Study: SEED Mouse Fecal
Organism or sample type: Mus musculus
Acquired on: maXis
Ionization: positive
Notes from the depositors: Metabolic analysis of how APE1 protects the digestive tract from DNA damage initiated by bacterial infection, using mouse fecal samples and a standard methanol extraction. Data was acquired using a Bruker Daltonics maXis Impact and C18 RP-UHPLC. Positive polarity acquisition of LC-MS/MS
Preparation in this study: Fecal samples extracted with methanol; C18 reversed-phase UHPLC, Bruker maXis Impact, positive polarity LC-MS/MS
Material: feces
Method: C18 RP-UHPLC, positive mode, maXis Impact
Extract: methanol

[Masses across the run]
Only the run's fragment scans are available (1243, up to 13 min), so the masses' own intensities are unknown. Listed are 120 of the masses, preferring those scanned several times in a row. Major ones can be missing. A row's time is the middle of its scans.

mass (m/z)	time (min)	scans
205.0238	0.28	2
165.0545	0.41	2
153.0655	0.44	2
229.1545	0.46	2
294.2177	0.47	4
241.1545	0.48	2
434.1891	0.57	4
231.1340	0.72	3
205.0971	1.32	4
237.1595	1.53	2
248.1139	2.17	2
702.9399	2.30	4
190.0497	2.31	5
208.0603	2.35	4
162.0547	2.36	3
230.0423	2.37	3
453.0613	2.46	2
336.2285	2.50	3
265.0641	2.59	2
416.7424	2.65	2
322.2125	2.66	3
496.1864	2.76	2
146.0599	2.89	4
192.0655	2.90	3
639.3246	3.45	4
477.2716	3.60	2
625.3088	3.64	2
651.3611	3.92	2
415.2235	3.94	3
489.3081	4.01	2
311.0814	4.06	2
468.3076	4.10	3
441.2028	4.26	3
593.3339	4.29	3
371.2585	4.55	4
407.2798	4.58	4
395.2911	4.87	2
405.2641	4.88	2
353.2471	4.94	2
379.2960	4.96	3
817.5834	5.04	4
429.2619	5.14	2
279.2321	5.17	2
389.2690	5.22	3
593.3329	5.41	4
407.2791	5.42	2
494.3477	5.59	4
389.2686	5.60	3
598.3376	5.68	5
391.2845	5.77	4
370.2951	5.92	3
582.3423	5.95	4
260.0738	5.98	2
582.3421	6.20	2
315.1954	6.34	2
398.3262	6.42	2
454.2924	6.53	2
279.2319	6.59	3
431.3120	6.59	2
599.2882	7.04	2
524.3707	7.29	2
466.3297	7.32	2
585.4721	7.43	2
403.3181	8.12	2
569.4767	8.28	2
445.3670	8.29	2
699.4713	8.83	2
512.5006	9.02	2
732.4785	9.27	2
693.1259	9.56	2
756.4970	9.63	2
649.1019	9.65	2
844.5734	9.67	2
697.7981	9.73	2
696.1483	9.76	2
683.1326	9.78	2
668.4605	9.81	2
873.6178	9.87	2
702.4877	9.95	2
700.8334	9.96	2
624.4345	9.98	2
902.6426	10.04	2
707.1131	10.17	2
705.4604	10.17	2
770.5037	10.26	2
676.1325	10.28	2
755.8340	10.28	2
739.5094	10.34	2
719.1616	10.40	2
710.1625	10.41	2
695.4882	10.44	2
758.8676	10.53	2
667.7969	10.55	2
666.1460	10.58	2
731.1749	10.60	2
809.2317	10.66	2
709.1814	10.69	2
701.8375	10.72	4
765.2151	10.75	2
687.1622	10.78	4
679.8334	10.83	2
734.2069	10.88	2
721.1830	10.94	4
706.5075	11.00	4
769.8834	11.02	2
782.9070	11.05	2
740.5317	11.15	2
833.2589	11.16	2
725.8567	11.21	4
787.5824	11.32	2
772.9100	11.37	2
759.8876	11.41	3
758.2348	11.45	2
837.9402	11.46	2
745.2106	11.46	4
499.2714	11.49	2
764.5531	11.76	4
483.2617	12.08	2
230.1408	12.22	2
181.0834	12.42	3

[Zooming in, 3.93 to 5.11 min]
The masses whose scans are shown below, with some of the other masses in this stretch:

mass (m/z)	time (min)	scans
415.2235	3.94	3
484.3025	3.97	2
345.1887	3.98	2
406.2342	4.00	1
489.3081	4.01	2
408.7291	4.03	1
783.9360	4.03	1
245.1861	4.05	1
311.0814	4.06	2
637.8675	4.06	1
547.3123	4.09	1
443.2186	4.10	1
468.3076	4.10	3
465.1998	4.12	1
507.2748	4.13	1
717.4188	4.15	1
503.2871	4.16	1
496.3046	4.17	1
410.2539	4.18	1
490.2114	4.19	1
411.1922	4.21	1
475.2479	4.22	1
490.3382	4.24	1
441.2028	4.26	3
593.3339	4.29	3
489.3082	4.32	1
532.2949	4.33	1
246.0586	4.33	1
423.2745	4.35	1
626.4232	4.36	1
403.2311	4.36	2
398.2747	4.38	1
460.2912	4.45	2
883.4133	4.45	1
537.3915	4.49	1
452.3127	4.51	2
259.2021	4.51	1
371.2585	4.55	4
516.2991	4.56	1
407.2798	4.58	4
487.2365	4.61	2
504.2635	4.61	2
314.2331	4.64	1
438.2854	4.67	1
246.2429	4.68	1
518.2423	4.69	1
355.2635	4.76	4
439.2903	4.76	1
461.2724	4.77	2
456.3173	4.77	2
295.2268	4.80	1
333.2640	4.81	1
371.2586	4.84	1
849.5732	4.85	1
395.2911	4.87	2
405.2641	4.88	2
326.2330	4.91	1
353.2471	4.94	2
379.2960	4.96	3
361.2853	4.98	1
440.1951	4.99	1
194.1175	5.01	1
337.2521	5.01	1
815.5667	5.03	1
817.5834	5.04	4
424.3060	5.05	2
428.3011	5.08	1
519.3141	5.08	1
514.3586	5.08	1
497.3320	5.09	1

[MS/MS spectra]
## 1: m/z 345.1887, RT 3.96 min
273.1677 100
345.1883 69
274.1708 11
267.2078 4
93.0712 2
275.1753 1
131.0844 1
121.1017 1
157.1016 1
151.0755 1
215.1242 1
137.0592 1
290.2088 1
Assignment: Likely formula C15H30O7 ([M+Na]+, ion C15H30NaO7+). Estimated probability 0.98.
Peak formulas, by exact mass:
345.1883 = C15H30NaO7+ (precursor)
273.1677 = C12H26NaO5+ (C3H4O2 lost)
Chance of each structure for C15H30O7 [M+Na]+:
CC(O)COC(C)COC(C)COC(C)COCCC(=O)O: 22%
CC(O)COC(C)COC(C)COC(C)COC(C)C(=O)O (in silico): 12%
CCCCOCCOCCOCCOCCOCCC(=O)O: 7%
none of these: 59%

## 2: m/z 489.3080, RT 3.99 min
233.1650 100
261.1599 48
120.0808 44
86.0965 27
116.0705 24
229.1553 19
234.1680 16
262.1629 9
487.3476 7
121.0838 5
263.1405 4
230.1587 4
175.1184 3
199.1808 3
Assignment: Likely formula C26H40N4O5 ([M+H]+, ion C26H41N4O5+). Estimated probability 1.00. Likely class: Polypeptides.
Peak formulas, by exact mass:
261.1599 = C15H21N2O2+
233.1650 = C14H21N2O+
229.1553 = C11H21N2O3+
120.0808 = C8H10N+
116.0705 = C5H10NO2+
86.0965 = C5H12N+

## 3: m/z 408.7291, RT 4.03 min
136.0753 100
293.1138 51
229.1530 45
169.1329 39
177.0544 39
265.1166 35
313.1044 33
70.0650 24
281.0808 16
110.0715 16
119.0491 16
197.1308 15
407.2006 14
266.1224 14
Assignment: Small ions: 136.0753 C8H10NO+, 70.0650 C4H8N+. Possible markers: 136.0753 (tyrosine immonium), 70.0650 (proline immonium). No formula scored well. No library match.

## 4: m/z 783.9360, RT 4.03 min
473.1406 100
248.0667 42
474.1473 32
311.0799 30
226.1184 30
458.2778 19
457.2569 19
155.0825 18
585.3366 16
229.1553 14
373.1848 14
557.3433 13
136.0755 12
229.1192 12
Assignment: Small ions: 136.0755 C8H10NO+. No formula scored well. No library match.

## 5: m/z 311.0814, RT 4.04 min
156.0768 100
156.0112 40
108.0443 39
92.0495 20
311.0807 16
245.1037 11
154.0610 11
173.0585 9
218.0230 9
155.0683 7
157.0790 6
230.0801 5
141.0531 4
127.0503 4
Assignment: Ion formula C12H15N4O4S+; adduct and structure open. Estimated probability 1.00. Likely class: Benzene and substituted derivatives.
Peak formulas, by exact mass:
311.0807 = C12H15N4O4S+ (precursor)
245.1037 = C12H13N4O2+ (H2O2S lost)
218.0230 = C6H8N3O4S+ (C6H7N lost)
156.0768 = C6H10N3O2+ (C6H5NO2S lost)
156.0112 = C6H6NO2S+ (C6H9N3O2 lost)
154.0610 = C6H8N3O2+ (C6H7NO2S lost)
108.0443 = C6H6NO+
92.0495 = C6H6N+

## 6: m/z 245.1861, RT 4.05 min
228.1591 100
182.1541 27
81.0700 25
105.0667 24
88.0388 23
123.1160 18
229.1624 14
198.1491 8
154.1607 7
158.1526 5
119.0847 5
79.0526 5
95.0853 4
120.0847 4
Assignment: Likely formula C12H24N2O3 ([M+H]+, ion C12H25N2O3+). Estimated probability 0.94. Likely class: Carboxylic acids and derivatives.
Peak formulas, by exact mass:
228.1591 = C12H22NO3+ (NH3 lost)
198.1491 = C11H20NO2+ (CH5NO lost)
182.1541 = C11H20NO+ (CH5NO2 lost)
123.1160 = C9H15+ (C3H10N2O3 lost)
119.0847 = C9H11+
95.0853 = C7H11+ (C5H14N2O3 lost)
88.0388 = C3H6NO2+ (C9H19NO lost)
81.0700 = C6H9+ (C6H16N2O3 lost)

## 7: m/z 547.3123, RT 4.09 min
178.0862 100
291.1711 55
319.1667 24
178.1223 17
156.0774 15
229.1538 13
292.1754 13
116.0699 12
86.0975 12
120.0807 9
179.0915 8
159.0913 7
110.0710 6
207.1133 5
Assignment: Likely formula C28H42N4O7 ([M+H]+, ion C28H43N4O7+). Estimated probability 0.90.
Peak formulas, by exact mass:
291.1711 = C16H23N2O3+
229.1538 = C11H21N2O3+
207.1133 = C11H15N2O2+
178.1223 = C11H16NO+
178.0862 = C10H12NO2+
159.0913 = C10H11N2+
120.0807 = C8H10N+
116.0699 = C5H10NO2+
110.0710 = C5H8N3+

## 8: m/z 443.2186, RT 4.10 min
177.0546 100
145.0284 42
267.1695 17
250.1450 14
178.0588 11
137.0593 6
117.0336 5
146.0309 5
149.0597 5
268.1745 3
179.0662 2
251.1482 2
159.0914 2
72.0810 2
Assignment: Ion formula C24H31N2O6+; adduct and structure open. Estimated probability 0.95. Likely class: Cinnamic acids and derivatives.
Peak formulas, by exact mass:
267.1695 = C14H23N2O3+ (C10H8O3 lost)
250.1450 = C17H18N2+•
177.0546 = C10H9O3+
149.0597 = C9H9O2+
145.0284 = C9H5O2+
137.0593 = C8H9O2+
117.0336 = C8H5O+

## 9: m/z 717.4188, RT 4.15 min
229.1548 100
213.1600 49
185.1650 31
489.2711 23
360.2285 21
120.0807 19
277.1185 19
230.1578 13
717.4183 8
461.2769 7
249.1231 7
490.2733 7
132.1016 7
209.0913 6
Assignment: Likely formula C36H56N6O9 ([M+H]+, ion C36H57N6O9+). Estimated probability 0.99.
Peak formulas, by exact mass:
717.4183 = C36H57N6O9+ (precursor)
489.2711 = C25H37N4O6+
360.2285 = C20H30N3O3+
249.1231 = C13H17N2O3+
229.1548 = C11H21N2O3+
213.1600 = C11H21N2O2+
209.0913 = C10H13N2O3+
185.1650 = C10H21N2O+
132.1016 = C6H14NO2+
120.0807 = C8H10N+

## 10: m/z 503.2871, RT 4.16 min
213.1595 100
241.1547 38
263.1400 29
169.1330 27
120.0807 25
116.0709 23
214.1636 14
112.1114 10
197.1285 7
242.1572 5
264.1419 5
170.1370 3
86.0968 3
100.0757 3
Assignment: Ion formula C26H39N4O6+; adduct and structure open. Estimated probability 0.96.
Peak formulas, by exact mass:
263.1400 = C17H17N3+•
241.1547 = C12H21N2O3+
213.1595 = C11H21N2O2+
197.1285 = C10H17N2O2+
169.1330 = C9H17N2O+
120.0807 = C8H10N+
116.0709 = C5H10NO2+
112.1114 = C7H14N+

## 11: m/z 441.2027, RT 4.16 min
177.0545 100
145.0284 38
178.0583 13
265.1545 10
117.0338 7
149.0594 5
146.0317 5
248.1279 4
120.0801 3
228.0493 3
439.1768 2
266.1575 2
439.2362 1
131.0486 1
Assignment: [M+H]+ of C24H28N2O6. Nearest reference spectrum Diferuloyl putrescine, COc1cc(C=CC(=O)NCCCCNC(=O)C=Cc2ccc(O)c(OC)c2)ccc1O; the fit is partial, so an isomer is as likely. Belongs to Benzenoids / Phenols.
Peak formulas, by exact mass:
265.1545 = C14H21N2O3+ (C10H8O3 lost)
248.1279 = C14H18NO3+ (C10H11NO3 lost)
177.0545 = C10H9O3+
149.0594 = C9H9O2+
145.0284 = C9H5O2+
117.0338 = C8H5O+

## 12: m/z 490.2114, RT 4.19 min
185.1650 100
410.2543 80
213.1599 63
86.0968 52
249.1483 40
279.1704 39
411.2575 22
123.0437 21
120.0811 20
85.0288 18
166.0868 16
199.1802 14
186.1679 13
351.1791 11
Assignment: Neutral losses: SO3 to 410.2543. Small ions: 123.0437 C7H7O2+, 120.0811 C8H10N+, 86.0968 C5H12N+, 85.0288 C4H5O2+. Possible markers: 120.0811 (phenylalanine immonium). No formula scored well. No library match.

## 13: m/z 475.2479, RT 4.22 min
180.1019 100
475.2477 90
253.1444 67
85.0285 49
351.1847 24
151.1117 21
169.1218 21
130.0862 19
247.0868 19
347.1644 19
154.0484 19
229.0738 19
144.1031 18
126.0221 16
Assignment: Small ions: 151.1117 C10H15O+, 130.0862 C6H12NO2+, 85.0285 C4H5O2+. No formula scored well. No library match.

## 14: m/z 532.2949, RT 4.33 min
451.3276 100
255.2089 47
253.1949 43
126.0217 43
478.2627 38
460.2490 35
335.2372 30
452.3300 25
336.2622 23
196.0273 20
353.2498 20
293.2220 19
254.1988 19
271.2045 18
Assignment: Likely formula C26H45NO8S ([M+H]+, ion C26H46NO8S+). Estimated probability 0.90. Likely class: Steroids and steroid derivatives.
Peak formulas, by exact mass:
478.2627 = C26H40NO5S+ (3 H2O lost)
460.2490 = C26H38NO4S+
451.3276 = C26H45NO5+•
353.2498 = C21H37O2S+ (C5H9NO6 lost)
335.2372 = C24H31O+
271.2045 = C19H27O+
253.1949 = C19H25+
196.0273 = C5H10NO5S+
126.0217 = C2H8NO3S+

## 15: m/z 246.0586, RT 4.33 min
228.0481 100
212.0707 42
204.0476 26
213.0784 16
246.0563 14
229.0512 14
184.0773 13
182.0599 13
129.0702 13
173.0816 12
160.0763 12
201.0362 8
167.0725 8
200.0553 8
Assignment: Likely formula C13H11NO2S ([M+H]+, ion C13H12NO2S+). Estimated probability 0.98.
Peak formulas, by exact mass:
246.0563 = C13H12NO2S+ (precursor)
228.0481 = C13H10NOS+ (H2O lost)
213.0784 = C13H11NO2+•
212.0707 = C13H10NO2+ (H2S lost)
204.0476 = C11H10NOS+ (C2H2O lost)
201.0362 = C12H9OS+ (CH3NO lost)
182.0599 = C12H8NO+ (CH4OS lost)
160.0763 = C10H10NO+ (C3H2OS lost)
129.0702 = C10H9+ (C3H3NO2S lost)

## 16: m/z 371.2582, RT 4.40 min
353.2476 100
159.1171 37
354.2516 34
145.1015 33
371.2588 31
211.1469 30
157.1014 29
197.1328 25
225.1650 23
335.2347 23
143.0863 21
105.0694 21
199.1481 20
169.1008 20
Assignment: Ion formula C24H35O3+; adduct and structure open. Estimated probability 1.00.
Peak formulas, by exact mass:
371.2588 = C24H35O3+ (precursor)
353.2476 = C24H33O2+ (H2O lost)
211.1469 = C16H19+ (C8H16O3 lost)
199.1481 = C15H19+ (C9H16O3 lost)
197.1328 = C15H17+ (C9H18O3 lost)
169.1008 = C13H13+
159.1171 = C12H15+
157.1014 = C12H13+
145.1015 = C11H13+
105.0694 = C8H9+

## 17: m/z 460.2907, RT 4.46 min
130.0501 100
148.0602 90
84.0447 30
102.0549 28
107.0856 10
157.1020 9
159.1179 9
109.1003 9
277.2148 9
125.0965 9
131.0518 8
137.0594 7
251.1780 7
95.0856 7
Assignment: Likely formula C23H41NO8 ([M+H]+, ion C23H42NO8+). Estimated probability 0.79. Likely class: Carboxylic acids and derivatives.
Peak formulas, by exact mass:
277.2148 = C18H29O2+ (C5H13NO6 lost)
251.1780 = C19H23+
148.0602 = C5H10NO4+
137.0594 = C8H9O2+
130.0501 = C5H8NO3+
125.0965 = C8H13O+
109.1003 = C8H13+
107.0856 = C8H11+
102.0549 = C4H8NO2+
95.0856 = C7H11+
84.0447 = C4H6NO+

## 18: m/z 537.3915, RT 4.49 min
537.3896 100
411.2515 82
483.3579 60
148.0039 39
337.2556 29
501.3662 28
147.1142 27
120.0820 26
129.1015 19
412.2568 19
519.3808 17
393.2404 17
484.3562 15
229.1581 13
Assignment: Ion formula probably C30H53N2O6+. This scan alone may not settle the call.

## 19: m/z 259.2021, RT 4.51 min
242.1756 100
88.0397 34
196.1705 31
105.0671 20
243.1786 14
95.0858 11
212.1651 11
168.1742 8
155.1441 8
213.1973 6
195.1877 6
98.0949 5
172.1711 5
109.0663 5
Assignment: Likely formula C13H26N2O3 ([M+H]+, ion C13H27N2O3+). This scan alone may not settle the call. Estimated probability 0.77.
Peak formulas, by exact mass:
242.1756 = C13H24NO3+ (NH3 lost)
212.1651 = C12H22NO2+ (CH5NO lost)
168.1742 = C11H22N+ (C2H5NO3 lost)
95.0858 = C7H11+ (C6H16N2O3 lost)
88.0397 = C3H6NO2+ (C10H21NO lost)
Chance of each structure for C13H26N2O3 [M+H]+:
CCCCCCCCCC(=O)NCC(N)C(=O)O (in silico): 10%
CCCCCCCCCC(=O)NC(CN)C(=O)O (in silico): 5%
none of these: 85%

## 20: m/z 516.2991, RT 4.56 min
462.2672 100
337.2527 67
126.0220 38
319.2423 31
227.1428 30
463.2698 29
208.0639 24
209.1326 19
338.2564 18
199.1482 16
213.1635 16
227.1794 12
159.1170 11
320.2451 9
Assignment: [M+H]+, C26H45NO7S, CC(CCC(=O)NCCS(=O)(=O)O)C1CCC2C3C(O)CC4CC(O)CCC4(C)C3CC(O)C12C, Taurocholic acid [level 2]. Belongs to Lipids and lipid-like molecules / Steroids and steroid derivatives.
Peak formulas, by exact mass:
462.2672 = C26H40NO4S+ (3 H2O lost)
337.2527 = C24H33O+
319.2423 = C24H31+
227.1794 = C17H23+
227.1428 = C16H19O+
213.1635 = C16H21+
209.1326 = C16H17+
208.0639 = C7H14NO4S+ (piece *C(C)CCC(=O)NCCS(=O)(=O)O)
199.1482 = C15H19+
159.1170 = C12H15+
126.0220 = C2H8NO3S+

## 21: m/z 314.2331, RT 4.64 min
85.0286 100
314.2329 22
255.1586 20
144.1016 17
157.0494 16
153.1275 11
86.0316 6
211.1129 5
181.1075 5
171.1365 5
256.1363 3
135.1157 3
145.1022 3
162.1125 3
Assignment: Level 3: CAR 10:1 | C17H31NO4 | [M+H]+.
Peak formulas, by exact mass:
314.2329 = C17H32NO4+ (precursor)
255.1586 = C14H23O4+ (C3H9N lost)
157.0494 = C7H9O4+ (C10H23N lost)
153.1275 = C10H17O+ (C7H15NO3 lost)
144.1016 = C7H14NO2+ (C10H18O2 lost)
85.0286 = C4H5O2+

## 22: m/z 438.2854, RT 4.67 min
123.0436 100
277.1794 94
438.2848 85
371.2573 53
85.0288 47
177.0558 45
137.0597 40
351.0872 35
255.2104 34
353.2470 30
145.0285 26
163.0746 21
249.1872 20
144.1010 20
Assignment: acylcarnitine; CAR 17:4;O2; C24H39NO6; [M+H]+.
Peak formulas, by exact mass:
438.2848 = C24H40NO6+ (precursor)
277.1794 = C17H25O3+ (C7H15NO3 lost)
255.2104 = C19H27+ (C5H13NO6 lost)
163.0746 = C10H11O2+
145.0285 = C9H5O2+
144.1010 = C7H14NO2+
137.0597 = C8H9O2+
123.0436 = C7H7O2+
85.0288 = C4H5O2+

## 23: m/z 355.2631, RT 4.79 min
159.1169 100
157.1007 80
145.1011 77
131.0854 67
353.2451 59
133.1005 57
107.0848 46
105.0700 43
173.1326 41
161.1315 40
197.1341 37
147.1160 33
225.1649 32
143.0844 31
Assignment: Ion formula C24H35O2+; adduct and structure open. Estimated probability 0.98. Likely class: Steroids and steroid derivatives.
Peak formulas, by exact mass:
173.1326 = C13H17+ (C11H18O2 lost)
161.1315 = C12H17+ (C12H18O2 lost)
159.1169 = C12H15+ (C12H20O2 lost)
157.1007 = C12H13+ (C12H22O2 lost)
147.1160 = C11H15+
145.1011 = C11H13+
143.0844 = C11H11+
133.1005 = C10H13+
131.0854 = C10H11+
107.0848 = C8H11+
105.0700 = C8H9+

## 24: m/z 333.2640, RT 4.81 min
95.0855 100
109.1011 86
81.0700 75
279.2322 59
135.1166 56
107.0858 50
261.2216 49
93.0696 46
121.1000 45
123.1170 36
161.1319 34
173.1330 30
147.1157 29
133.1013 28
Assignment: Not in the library, but it fragments like 8-hydroxy-8-(3-octyloxiran-2-yl)octanoic acid (CCCCCCCCC1OC1C(O)CCCCCCC(=O)O) offset by +18.0106 = +H2O. Ion formula C18H37O5+. Reads as water added: a hydrated form, or a less dehydrated ion of the same compound. The formula is firmer than the structure.
Peak formulas, by exact mass:
279.2322 = C18H31O2+ (3 H2O lost)
261.2216 = C18H29O+
173.1330 = C13H17+
161.1319 = C12H17+
147.1157 = C11H15+
135.1166 = C10H15+
123.1170 = C9H15+
121.1000 = C9H13+
109.1011 = C8H13+
107.0858 = C8H11+
95.0855 = C7H11+
93.0696 = C7H9+
81.0700 = C6H9+

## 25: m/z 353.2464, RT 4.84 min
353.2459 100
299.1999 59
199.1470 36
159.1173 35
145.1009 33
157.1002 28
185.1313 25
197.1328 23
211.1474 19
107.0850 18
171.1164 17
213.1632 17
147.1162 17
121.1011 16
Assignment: Ion formula probably C24H33O2+. Possibly formed in the source. Estimated probability 0.81.
Peak formulas, by exact mass:
353.2459 = C24H33O2+ (precursor)
299.1999 = C20H27O2+ (C4H6 lost)
213.1632 = C16H21+ (C8H12O2 lost)
211.1474 = C16H19+ (C8H14O2 lost)
199.1470 = C15H19+ (C9H14O2 lost)
197.1328 = C15H17+ (C9H16O2 lost)
185.1313 = C14H17+ (C10H16O2 lost)
171.1164 = C13H15+ (C11H18O2 lost)
159.1173 = C12H15+ (C12H18O2 lost)
157.1002 = C12H13+ (C12H20O2 lost)
147.1162 = C11H15+
145.1009 = C11H13+
121.1011 = C9H13+
107.0850 = C8H11+

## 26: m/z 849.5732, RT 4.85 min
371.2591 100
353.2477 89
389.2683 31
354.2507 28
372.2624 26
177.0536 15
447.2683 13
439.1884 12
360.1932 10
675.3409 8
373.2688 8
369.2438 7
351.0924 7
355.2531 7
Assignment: Ion formula C48H81O12+; adduct and structure open. Estimated probability 0.99.
Peak formulas, by exact mass:
447.2683 = C33H35O+
439.1884 = C29H27O4+
389.2683 = C24H37O4+
371.2591 = C24H35O3+
353.2477 = C24H33O2+
351.0924 = C13H19O11+
177.0536 = C10H9O3+

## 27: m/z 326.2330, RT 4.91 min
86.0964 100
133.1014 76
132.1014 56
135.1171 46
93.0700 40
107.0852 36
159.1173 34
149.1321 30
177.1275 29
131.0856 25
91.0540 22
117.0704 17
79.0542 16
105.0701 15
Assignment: Ion formula C18H32NO4+; adduct and structure open. Estimated probability 1.00. Likely class: Carboxylic acids and derivatives.
Peak formulas, by exact mass:
177.1275 = C12H17O+ (C6H15NO3 lost)
159.1173 = C12H15+
149.1321 = C11H17+ (C7H15NO4 lost)
135.1171 = C10H15+ (C8H17NO4 lost)
133.1014 = C10H13+ (C8H19NO4 lost)
132.1014 = C6H14NO2+ (C12H18O2 lost)
131.0856 = C10H11+
117.0704 = C9H9+
107.0852 = C8H11+
105.0701 = C8H9+
93.0700 = C7H9+
91.0540 = C7H7+
86.0964 = C5H12N+
79.0542 = C6H7+
Chance of each structure for C18H31NO4 [M+H]+:
N-<9,10-dihydrojasmonoyl>-(S)-isoleucine, CCCCCC1C(=O)CCC1CC(=O)NC(C(=O)O)C(C)CC: 21%
none of these: 79%

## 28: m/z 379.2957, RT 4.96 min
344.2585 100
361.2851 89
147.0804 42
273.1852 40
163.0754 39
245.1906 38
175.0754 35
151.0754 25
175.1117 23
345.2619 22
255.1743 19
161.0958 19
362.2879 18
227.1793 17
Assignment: Likely formula C22H38N2O3 ([M+H]+, ion C22H39N2O3+). Estimated probability 0.88.
Peak formulas, by exact mass:
361.2851 = C22H37N2O2+ (H2O lost)
344.2585 = C22H34NO2+ (H2O + NH3 lost)
245.1906 = C17H25O+ (C5H14N2O2 lost)
175.1117 = C12H15O+
175.0754 = C11H11O2+
163.0754 = C10H11O2+
161.0958 = C11H13O+
151.0754 = C9H11O2+
147.0804 = C10H11O+

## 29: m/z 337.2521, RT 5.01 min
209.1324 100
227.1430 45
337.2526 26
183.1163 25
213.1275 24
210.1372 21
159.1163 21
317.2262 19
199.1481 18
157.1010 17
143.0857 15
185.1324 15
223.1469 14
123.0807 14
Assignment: Ion formula probably C24H33O+. Possibly formed in the source. Estimated probability 0.56.
Peak formulas, by exact mass:
337.2526 = C24H33O+ (precursor)
227.1430 = C16H19O+ (C8H14 lost)
223.1469 = C17H19+ (C7H14O lost)
213.1275 = C15H17O+ (C9H16 lost)
209.1324 = C16H17+ (C8H16O lost)
199.1481 = C15H19+ (C9H14O lost)
185.1324 = C14H17+ (C10H16O lost)
183.1163 = C14H15+ (C10H18O lost)
159.1163 = C12H15+ (C12H18O lost)
157.1010 = C12H13+ (C12H20O lost)
143.0857 = C11H11+ (C13H22O lost)
123.0807 = C8H11O+

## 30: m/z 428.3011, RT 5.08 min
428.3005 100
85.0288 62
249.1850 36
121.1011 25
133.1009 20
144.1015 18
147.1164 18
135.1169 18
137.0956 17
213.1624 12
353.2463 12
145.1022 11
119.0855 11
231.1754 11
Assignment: Level 3: CAR 16:2;O2 | C23H41NO6 | [M+H]+.
Peak formulas, by exact mass:
428.3005 = C23H42NO6+ (precursor)
249.1850 = C16H25O2+ (C7H17NO4 lost)
213.1624 = C16H21+
147.1164 = C11H15+
144.1015 = C7H14NO2+
137.0956 = C9H13O+
135.1169 = C10H15+
133.1009 = C10H13+
121.1011 = C9H13+
119.0855 = C9H11+
85.0288 = C4H5O2+

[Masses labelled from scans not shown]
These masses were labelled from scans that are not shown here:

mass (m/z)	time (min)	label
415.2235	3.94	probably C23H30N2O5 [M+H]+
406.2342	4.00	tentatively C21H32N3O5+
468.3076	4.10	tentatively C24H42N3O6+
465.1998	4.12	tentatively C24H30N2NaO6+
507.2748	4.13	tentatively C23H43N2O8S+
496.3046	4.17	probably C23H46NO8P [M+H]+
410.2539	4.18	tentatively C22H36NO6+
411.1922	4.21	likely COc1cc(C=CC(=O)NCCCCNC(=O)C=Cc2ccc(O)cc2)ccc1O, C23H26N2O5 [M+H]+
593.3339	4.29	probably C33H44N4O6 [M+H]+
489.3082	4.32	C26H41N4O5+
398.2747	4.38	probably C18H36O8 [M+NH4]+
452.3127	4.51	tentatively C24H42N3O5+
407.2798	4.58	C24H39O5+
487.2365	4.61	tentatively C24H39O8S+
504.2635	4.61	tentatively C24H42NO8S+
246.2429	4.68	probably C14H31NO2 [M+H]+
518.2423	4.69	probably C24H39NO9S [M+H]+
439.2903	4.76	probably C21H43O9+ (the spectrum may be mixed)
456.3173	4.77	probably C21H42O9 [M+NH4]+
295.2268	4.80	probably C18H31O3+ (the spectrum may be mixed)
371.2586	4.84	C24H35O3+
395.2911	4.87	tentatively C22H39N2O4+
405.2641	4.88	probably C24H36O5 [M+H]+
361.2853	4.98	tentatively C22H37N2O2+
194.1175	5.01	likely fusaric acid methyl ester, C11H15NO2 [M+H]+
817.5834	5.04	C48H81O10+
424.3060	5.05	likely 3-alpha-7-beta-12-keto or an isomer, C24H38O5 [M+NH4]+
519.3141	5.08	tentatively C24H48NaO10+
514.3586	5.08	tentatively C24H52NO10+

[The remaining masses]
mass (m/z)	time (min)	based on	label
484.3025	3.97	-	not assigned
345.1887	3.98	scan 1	probably C15H30O7 [M+Na]+
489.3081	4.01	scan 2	probably C26H40N4O5 [M+H]+
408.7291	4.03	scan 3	not assigned
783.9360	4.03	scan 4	not assigned
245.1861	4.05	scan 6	probably C12H24N2O3 [M+H]+
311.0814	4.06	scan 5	C12H15N4O4S+
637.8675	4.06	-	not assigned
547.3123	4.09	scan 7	probably C28H42N4O7 [M+H]+
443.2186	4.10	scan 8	C24H31N2O6+
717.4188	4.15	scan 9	probably C36H56N6O9 [M+H]+
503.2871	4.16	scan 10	C26H39N4O6+
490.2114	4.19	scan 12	not assigned
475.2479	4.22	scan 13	not assigned
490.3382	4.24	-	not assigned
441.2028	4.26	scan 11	tentatively Diferuloyl putrescine or an isomer, C24H28N2O6 [M+H]+
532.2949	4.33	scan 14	probably C26H45NO8S [M+H]+
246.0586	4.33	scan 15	probably C13H11NO2S [M+H]+
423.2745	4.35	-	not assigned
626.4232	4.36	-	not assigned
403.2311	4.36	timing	probably [M+Na]+ of the molecule that gives 398.2747 (C18H36O8)
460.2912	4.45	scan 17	probably C23H41NO8 [M+H]+
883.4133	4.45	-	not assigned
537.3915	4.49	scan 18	tentatively C30H53N2O6+
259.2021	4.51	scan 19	probably C13H26N2O3 [M+H]+
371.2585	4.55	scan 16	C24H35O3+
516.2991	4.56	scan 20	putatively Taurocholic acid, C26H45NO7S [M+H]+
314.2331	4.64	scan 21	CAR 10:1, C17H31NO4 [M+H]+
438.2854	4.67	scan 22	CAR 17:4;O2, C24H39NO6 [M+H]+
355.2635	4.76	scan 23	C24H35O2+
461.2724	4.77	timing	probably [M+Na]+ of the molecule that gives 456.3173 (C21H42O9)
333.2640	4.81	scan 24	C18H37O5+
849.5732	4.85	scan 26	C48H81O12+
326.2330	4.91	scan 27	C18H32NO4+
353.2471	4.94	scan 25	tentatively C24H33O2+
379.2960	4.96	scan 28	probably C22H38N2O3 [M+H]+
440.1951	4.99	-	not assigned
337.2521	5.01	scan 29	tentatively C24H33O+
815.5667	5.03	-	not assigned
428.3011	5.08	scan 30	CAR 16:2;O2, C23H41NO6 [M+H]+
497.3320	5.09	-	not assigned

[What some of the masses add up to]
- At 4.38 min, 2 masses probably come from one molecule, C18H36O8: 398.2747 [M+NH4]+ and 403.2311 [M+Na]+.
- At 4.77 min, 2 masses probably come from one molecule, C21H42O9: 456.3173 [M+NH4]+ and 461.2724 [M+Na]+.